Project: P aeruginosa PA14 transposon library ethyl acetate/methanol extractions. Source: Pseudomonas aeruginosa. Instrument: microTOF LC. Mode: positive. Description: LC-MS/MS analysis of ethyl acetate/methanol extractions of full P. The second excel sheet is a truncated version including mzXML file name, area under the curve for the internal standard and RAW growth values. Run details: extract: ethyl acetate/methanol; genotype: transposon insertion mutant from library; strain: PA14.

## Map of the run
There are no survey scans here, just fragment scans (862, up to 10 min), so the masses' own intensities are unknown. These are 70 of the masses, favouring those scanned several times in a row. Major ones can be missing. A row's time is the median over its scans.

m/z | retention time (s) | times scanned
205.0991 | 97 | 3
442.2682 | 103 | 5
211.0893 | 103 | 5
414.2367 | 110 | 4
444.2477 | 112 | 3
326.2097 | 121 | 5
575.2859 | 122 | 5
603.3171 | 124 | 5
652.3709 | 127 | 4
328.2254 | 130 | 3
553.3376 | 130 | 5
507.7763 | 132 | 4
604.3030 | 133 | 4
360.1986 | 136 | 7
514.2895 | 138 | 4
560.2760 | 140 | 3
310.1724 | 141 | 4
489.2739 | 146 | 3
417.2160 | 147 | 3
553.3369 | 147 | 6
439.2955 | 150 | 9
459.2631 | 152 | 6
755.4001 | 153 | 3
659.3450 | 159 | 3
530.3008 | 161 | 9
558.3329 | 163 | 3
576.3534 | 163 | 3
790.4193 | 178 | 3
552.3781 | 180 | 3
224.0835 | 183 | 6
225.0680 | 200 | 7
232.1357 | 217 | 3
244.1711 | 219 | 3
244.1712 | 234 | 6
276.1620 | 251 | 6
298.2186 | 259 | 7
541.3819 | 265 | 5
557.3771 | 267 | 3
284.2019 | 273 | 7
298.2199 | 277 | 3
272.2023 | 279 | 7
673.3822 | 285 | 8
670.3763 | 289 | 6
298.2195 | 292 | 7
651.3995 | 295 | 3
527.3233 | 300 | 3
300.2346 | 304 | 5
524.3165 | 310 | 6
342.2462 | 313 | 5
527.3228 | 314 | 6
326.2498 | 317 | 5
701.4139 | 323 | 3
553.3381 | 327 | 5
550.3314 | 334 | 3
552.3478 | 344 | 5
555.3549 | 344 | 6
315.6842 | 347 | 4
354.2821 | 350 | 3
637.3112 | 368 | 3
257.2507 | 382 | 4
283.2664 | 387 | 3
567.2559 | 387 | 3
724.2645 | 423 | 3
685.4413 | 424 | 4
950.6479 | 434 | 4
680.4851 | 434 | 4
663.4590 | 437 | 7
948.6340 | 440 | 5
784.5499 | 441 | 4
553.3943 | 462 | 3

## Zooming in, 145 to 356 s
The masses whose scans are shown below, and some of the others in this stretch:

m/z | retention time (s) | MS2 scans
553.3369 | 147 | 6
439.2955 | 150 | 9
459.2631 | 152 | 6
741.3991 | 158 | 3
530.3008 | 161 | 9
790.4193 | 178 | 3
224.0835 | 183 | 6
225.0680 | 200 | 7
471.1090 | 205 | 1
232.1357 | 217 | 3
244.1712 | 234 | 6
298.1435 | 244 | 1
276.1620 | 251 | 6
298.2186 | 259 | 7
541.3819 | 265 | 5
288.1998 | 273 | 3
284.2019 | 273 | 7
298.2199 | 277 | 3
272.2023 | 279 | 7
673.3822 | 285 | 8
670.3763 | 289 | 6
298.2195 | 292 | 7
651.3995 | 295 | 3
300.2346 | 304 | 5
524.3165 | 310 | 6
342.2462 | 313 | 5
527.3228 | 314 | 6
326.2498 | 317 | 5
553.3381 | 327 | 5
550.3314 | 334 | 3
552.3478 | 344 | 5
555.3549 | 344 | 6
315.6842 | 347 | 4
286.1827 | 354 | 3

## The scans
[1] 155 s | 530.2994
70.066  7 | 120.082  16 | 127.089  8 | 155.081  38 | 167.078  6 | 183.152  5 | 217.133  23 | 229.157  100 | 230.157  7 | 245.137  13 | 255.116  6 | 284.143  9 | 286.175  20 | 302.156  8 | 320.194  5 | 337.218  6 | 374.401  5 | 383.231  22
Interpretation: Tentatively CCC(C)C(NC(=O)C1CCCN1C(=O)CNC(=O)C1CCCN1C(=O)C(N)Cc1ccccc1)C(=O)O or a related isomer (C27H39N5O6, [M+H]+). Class: Polypeptides.
Peaks:
  337.218: C23H29O2+
  255.116: C20H15+
  217.133: C13H17N2O+
  155.081: C7H11N2O2+
  120.082: C8H10N+
  70.066: C4H8N+
Chance of each structure for C27H39N5O6 [M+H]+:
  CCC(C)C(NC(=O)C1CCCN1C(=O)CNC(=O)C1CCCN1C(=O)C(N)Cc1ccccc1)C(=O)O 0.36
  CC(C)CC(NC(=O)C1CCCN1C(=O)CNC(=O)C1CCCN1C(=O)C(N)Cc1ccccc1)C(=O)O (in silico) 0.08
  CCC(C)C(NC(=O)C1CCCN1C(=O)C(Cc1ccccc1)NC(=O)C1CCCN1C(=O)CN)C(=O)O 0.04
  none of these 0.52

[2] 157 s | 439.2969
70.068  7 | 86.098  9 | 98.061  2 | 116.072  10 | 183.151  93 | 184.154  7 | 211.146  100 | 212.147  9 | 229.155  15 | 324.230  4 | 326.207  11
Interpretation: Best ion formula, uncertain: C22H39N4O5+. A better scan would help confirm this.
Peaks:
  326.207: C16H28N3O4+
  324.230: C17H30N3O3+
  229.155: C11H21N2O3+
  183.151: C10H19N2O+
  116.072: C5H10NO2+
  86.098: C5H12N+

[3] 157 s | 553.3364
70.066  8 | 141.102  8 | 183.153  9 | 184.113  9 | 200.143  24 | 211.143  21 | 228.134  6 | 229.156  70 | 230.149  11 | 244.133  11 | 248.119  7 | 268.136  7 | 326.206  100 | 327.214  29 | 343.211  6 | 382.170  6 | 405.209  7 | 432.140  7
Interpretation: Best ion formula, uncertain: C26H45N6O7+.
Peaks:
  382.170: C16H24N5O6+
  248.119: C16H14N3+
  244.133: C15H18NO2+
  230.149: C10H20N3O3+
  229.156: C11H21N2O3+
  228.134: C10H18N3O3+
  211.143: C11H19N2O2+
  200.143: C14H18N+
  184.113: C13H14N+
  141.102: C7H13N2O+
  70.066: C4H8N+
Chance of each structure for C26H44N6O7 [M+H]+:
  CCC(C)C(NC(=O)C(N)CC(N)=O)C(=O)N1CCCC1C(=O)N1CCCC1C(=O)NC(CC(C)C)C(=O)O 0.08
  CC(C)CC(NC(=O)C1CCCN1C(=O)C1CCCN1C(=O)C(NC(=O)C(N)CCC(N)=O)C(C)C)C(=O)O (in silico) 0.05
  CCC(C)C(NC(=O)C1CCCN1C(=O)C(NC(=O)C(N)CC(N)=O)C(C)CC)C(=O)N1CCCC1C(=O)O (in silico) 0.03
  none of these 0.84

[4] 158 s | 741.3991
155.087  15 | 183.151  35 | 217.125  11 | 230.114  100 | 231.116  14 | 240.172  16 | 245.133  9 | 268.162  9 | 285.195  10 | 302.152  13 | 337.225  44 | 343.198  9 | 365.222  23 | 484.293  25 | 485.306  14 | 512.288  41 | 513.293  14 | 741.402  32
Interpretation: Best ion formula, uncertain: C36H53N8O9+. A better scan would help confirm this.
Peaks:
  240.172: C12H22N3O2+
  183.151: C10H19N2O+
Chance of each structure for C36H52N8O9 [M+H]+:
  CCC(C)C(NC(=O)C1CCCN1C(=O)CNC(=O)C1CCCN1C(=O)C(N)Cc1ccccc1)C(=O)N1CCCC1C(=O)NC(CC(N)=O)C(=O)O 0.24
  none of these 0.76

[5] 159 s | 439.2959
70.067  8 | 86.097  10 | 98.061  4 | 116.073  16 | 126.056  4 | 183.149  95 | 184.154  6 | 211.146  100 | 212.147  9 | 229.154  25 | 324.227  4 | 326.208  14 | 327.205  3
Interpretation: C22H39N4O5+; most likely C22H38N4O5 as [M+H]+. No structure assigned. Class: Polypeptides. A better scan would help confirm this.
Peaks:
  229.154: C11H21N2O3+
  211.146: C11H19N2O2+
  183.149: C10H19N2O+
  126.056: C6H8NO2+
  86.097: C5H12N+

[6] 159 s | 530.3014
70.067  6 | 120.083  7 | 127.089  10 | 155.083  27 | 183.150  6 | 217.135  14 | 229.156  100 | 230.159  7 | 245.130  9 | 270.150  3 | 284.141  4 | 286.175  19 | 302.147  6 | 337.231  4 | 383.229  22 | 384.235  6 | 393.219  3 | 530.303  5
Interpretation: Tentatively CCC(C)C(NC(=O)C1CCCN1C(=O)CNC(=O)C1CCCN1C(=O)C(N)Cc1ccccc1)C(=O)O or a related isomer (C27H39N5O6, [M+H]+). Class: Polypeptides.
Peaks:
  530.303: C27H40N5O6+ (precursor)
  337.231: C15H33N2O6+
  229.156: C11H21N2O3+
  217.135: C13H17N2O+
  183.150: C10H19N2O+
  155.083: C7H11N2O2+
  70.067: C4H8N+
Chance of each structure for C27H39N5O6 [M+H]+:
  CCC(C)C(NC(=O)C1CCCN1C(=O)CNC(=O)C1CCCN1C(=O)C(N)Cc1ccccc1)C(=O)O 0.36
  CC(C)CC(NC(=O)C1CCCN1C(=O)CNC(=O)C1CCCN1C(=O)C(N)Cc1ccccc1)C(=O)O (in silico) 0.08
  CCC(C)C(NC(=O)C1CCCN1C(=O)C(Cc1ccccc1)NC(=O)C1CCCN1C(=O)CN)C(=O)O 0.04
  none of these 0.52

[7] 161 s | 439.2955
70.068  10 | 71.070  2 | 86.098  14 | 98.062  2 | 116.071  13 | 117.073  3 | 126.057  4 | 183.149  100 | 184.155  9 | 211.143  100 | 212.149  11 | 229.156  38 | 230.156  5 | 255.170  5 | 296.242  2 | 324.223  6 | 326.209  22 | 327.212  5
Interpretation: C22H39N4O5+; most likely C22H38N4O5 as [M+H]+. No structure assigned. A better scan would help confirm this.
Peaks:
  255.170: C13H23N2O3+
  229.156: C11H21N2O3+
  211.143: C11H19N2O2+
  183.149: C10H19N2O+
  116.071: C5H10NO2+
  86.098: C5H12N+
Chance of each structure for C22H38N4O5 [M+H]+:
  CCC(C)C(N)C(=O)N1CCCC1C(=O)NC(CC(C)C)C(=O)N1CCCC1C(=O)O (in silico) 0.06
  CC(C)CC(N)C(=O)N1CCCC1C(=O)NC(CC(C)C)C(=O)N1CCCC1C(=O)O (in silico) 0.05
  CCC(C)C(NC(=O)C1CCCN1C(=O)C(N)CC(C)C)C(=O)N1CCCC1C(=O)O (in silico) 0.03
  none of these 0.86

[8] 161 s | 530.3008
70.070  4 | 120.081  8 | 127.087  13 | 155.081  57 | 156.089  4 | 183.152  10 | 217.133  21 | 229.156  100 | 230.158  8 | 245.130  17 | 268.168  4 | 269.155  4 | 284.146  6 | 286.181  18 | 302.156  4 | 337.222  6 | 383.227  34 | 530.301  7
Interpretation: Tentatively CCC(C)C(NC(=O)C1CCCN1C(=O)CNC(=O)C1CCCN1C(=O)C(N)Cc1ccccc1)C(=O)O or a related isomer (C27H39N5O6, [M+H]+). Class: Polypeptides.
Peaks:
  530.301: C27H40N5O6+ (precursor)
  337.222: C17H29N4O3+
  286.181: C18H24NO2+
  284.146: C21H18N+
  269.155: C18H21O2+
  229.156: C11H21N2O3+
  217.133: C13H17N2O+
  156.089: C5H10N5O+
  155.081: C7H11N2O2+
  127.087: C6H11N2O+
  120.081: C8H10N+
Chance of each structure for C27H39N5O6 [M+H]+:
  CCC(C)C(NC(=O)C1CCCN1C(=O)CNC(=O)C1CCCN1C(=O)C(N)Cc1ccccc1)C(=O)O 0.36
  CC(C)CC(NC(=O)C1CCCN1C(=O)CNC(=O)C1CCCN1C(=O)C(N)Cc1ccccc1)C(=O)O (in silico) 0.08
  CCC(C)C(NC(=O)C1CCCN1C(=O)C(Cc1ccccc1)NC(=O)C1CCCN1C(=O)CN)C(=O)O 0.04
  none of these 0.52

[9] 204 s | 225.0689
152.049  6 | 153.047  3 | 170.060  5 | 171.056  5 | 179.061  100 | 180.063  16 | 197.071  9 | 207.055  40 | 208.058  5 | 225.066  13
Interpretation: phenazine-1-carboxylic acid, O=C(O)c1cccc2nc3ccccc3nc12; C13H8N2O2, [M+H]+. No standard was run. Class: Diazanaphthalenes.
Peaks:
  225.066: C13H9N2O2+ (precursor)
  207.055: C13H7N2O+
  197.071: C12H9N2O+
  179.061: C12H7N2+
  171.056: C10H7N2O+
  170.060: C11H8NO+
  152.049: C11H6N+
Chance of each structure for C13H8N2O2 [M+H]+:
  phenazine-1-carboxylic acid, O=C(O)c1cccc2nc3ccccc3nc12 0.96
  none of these 0.04

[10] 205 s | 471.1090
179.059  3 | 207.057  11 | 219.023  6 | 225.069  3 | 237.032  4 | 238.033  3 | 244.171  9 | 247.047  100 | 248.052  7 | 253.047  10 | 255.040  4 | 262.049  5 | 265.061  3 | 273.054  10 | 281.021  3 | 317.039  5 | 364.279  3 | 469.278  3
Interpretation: Appears at about the same time as scan 9, and the two masses fit one molecule, C13H8N2O2, as [M+H]+ there and [2M+Na]+ here. That would make the ion C26H16N4NaO4+.
Peaks:
  207.057: C13H7N2O+

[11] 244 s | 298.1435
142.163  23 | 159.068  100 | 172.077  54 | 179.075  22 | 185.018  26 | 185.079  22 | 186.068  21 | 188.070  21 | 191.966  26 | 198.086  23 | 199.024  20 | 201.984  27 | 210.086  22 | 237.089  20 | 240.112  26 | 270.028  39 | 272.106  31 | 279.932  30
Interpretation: C16H21NNaO3+; most likely C16H21NO3 as [M+Na]+. No structure assigned. Class: Quinolines and derivatives. This ion alone may not settle the call.
Peaks:
  237.089: C14H14NaO2+
  210.086: C12H13NNaO+
  172.077: C11H10NO+

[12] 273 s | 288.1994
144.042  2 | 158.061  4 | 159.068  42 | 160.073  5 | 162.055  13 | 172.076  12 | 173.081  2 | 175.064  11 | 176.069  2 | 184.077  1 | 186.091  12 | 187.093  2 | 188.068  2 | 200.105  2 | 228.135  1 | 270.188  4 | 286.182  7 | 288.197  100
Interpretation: Ion formula C18H26NO2+; adduct and structure open. Class: Quinolines and derivatives.
Peaks:
  288.197: C18H26NO2+ (precursor)
  200.105: C13H14NO+
  186.091: C12H12NO+
  172.076: C11H10NO+
  162.055: C9H8NO2+
  158.061: C10H8NO+

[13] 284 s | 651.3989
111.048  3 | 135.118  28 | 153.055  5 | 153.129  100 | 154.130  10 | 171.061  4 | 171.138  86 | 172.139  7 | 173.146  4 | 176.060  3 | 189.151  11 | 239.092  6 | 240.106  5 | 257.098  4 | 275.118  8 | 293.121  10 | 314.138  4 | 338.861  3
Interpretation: Ion formula C32H59O13+; adduct and structure open. Class: Fatty Acyls.
Peaks:
  239.092: C12H15O5+
  171.138: C10H19O2+
  153.129: C10H17O+
  153.055: C8H9O3+
  135.118: C10H15+

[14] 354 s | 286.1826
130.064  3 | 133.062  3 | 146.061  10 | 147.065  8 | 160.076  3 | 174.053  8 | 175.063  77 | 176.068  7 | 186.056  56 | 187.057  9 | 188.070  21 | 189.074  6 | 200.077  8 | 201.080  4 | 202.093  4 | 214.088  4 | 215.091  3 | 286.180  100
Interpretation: C18H24NO2+; most likely C18H23NO2 as [M+H]+. No structure assigned. Class: Quinolines and derivatives.
Peaks:
  286.180: C18H24NO2+ (precursor)
  214.088: C13H12NO2+
  188.070: C11H10NO2+
  186.056: C11H8NO2+
  160.076: C10H10NO+
  146.061: C9H8NO+
  130.064: C9H8N+

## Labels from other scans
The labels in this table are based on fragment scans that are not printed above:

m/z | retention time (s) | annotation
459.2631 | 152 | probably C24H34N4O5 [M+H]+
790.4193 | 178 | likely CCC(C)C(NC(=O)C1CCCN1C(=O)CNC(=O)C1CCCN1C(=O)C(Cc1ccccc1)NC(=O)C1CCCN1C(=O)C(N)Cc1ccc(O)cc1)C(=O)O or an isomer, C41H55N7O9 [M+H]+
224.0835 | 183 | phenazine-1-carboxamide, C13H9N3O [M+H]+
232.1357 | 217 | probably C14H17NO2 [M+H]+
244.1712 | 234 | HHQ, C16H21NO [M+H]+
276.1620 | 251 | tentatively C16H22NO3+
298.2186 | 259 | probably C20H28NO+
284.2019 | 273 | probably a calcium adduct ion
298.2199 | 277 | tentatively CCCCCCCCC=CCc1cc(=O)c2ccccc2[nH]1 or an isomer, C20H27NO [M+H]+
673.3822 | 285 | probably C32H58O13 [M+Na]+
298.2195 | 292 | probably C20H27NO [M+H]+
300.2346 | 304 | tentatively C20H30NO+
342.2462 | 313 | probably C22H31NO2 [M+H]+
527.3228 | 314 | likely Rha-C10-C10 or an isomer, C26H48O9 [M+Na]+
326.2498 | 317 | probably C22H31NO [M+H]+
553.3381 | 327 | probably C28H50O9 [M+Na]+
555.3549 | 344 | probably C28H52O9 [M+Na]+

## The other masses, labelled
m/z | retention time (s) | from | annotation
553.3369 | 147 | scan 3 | tentatively C26H45N6O7+
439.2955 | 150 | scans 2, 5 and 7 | probably C22H38N4O5 [M+H]+
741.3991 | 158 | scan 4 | tentatively C36H53N8O9+
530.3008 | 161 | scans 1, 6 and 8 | tentatively CCC(C)C(NC(=O)C1CCCN1C(=O)CNC(=O)C1CCCN1C(=O)C(N)Cc1ccccc1)C(=O)O or an isomer, C27H39N5O6 [M+H]+
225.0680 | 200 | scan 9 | phenazine-1-carboxylic acid, C13H8N2O2 [M+H]+
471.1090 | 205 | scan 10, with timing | probably [2M+Na]+ of the molecule that gives 225.0680 (phenazine-1-carboxylic acid)
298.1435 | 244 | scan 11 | probably C16H21NO3 [M+Na]+
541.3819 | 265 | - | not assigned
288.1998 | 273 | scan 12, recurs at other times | C18H26NO2+ (perhaps background, or a peak's tail)
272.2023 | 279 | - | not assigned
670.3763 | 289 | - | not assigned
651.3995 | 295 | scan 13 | C32H59O13+
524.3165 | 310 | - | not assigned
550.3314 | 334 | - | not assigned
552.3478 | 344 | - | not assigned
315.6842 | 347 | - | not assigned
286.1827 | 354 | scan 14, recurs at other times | probably C18H23NO2 [M+H]+ (perhaps background, or a peak's tail)

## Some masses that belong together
- At 200 s, 2 masses probably come from one molecule, phenazine-1-carboxylic acid (C13H8N2O2): 225.0680 [M+H]+ and 471.1090 [2M+Na]+.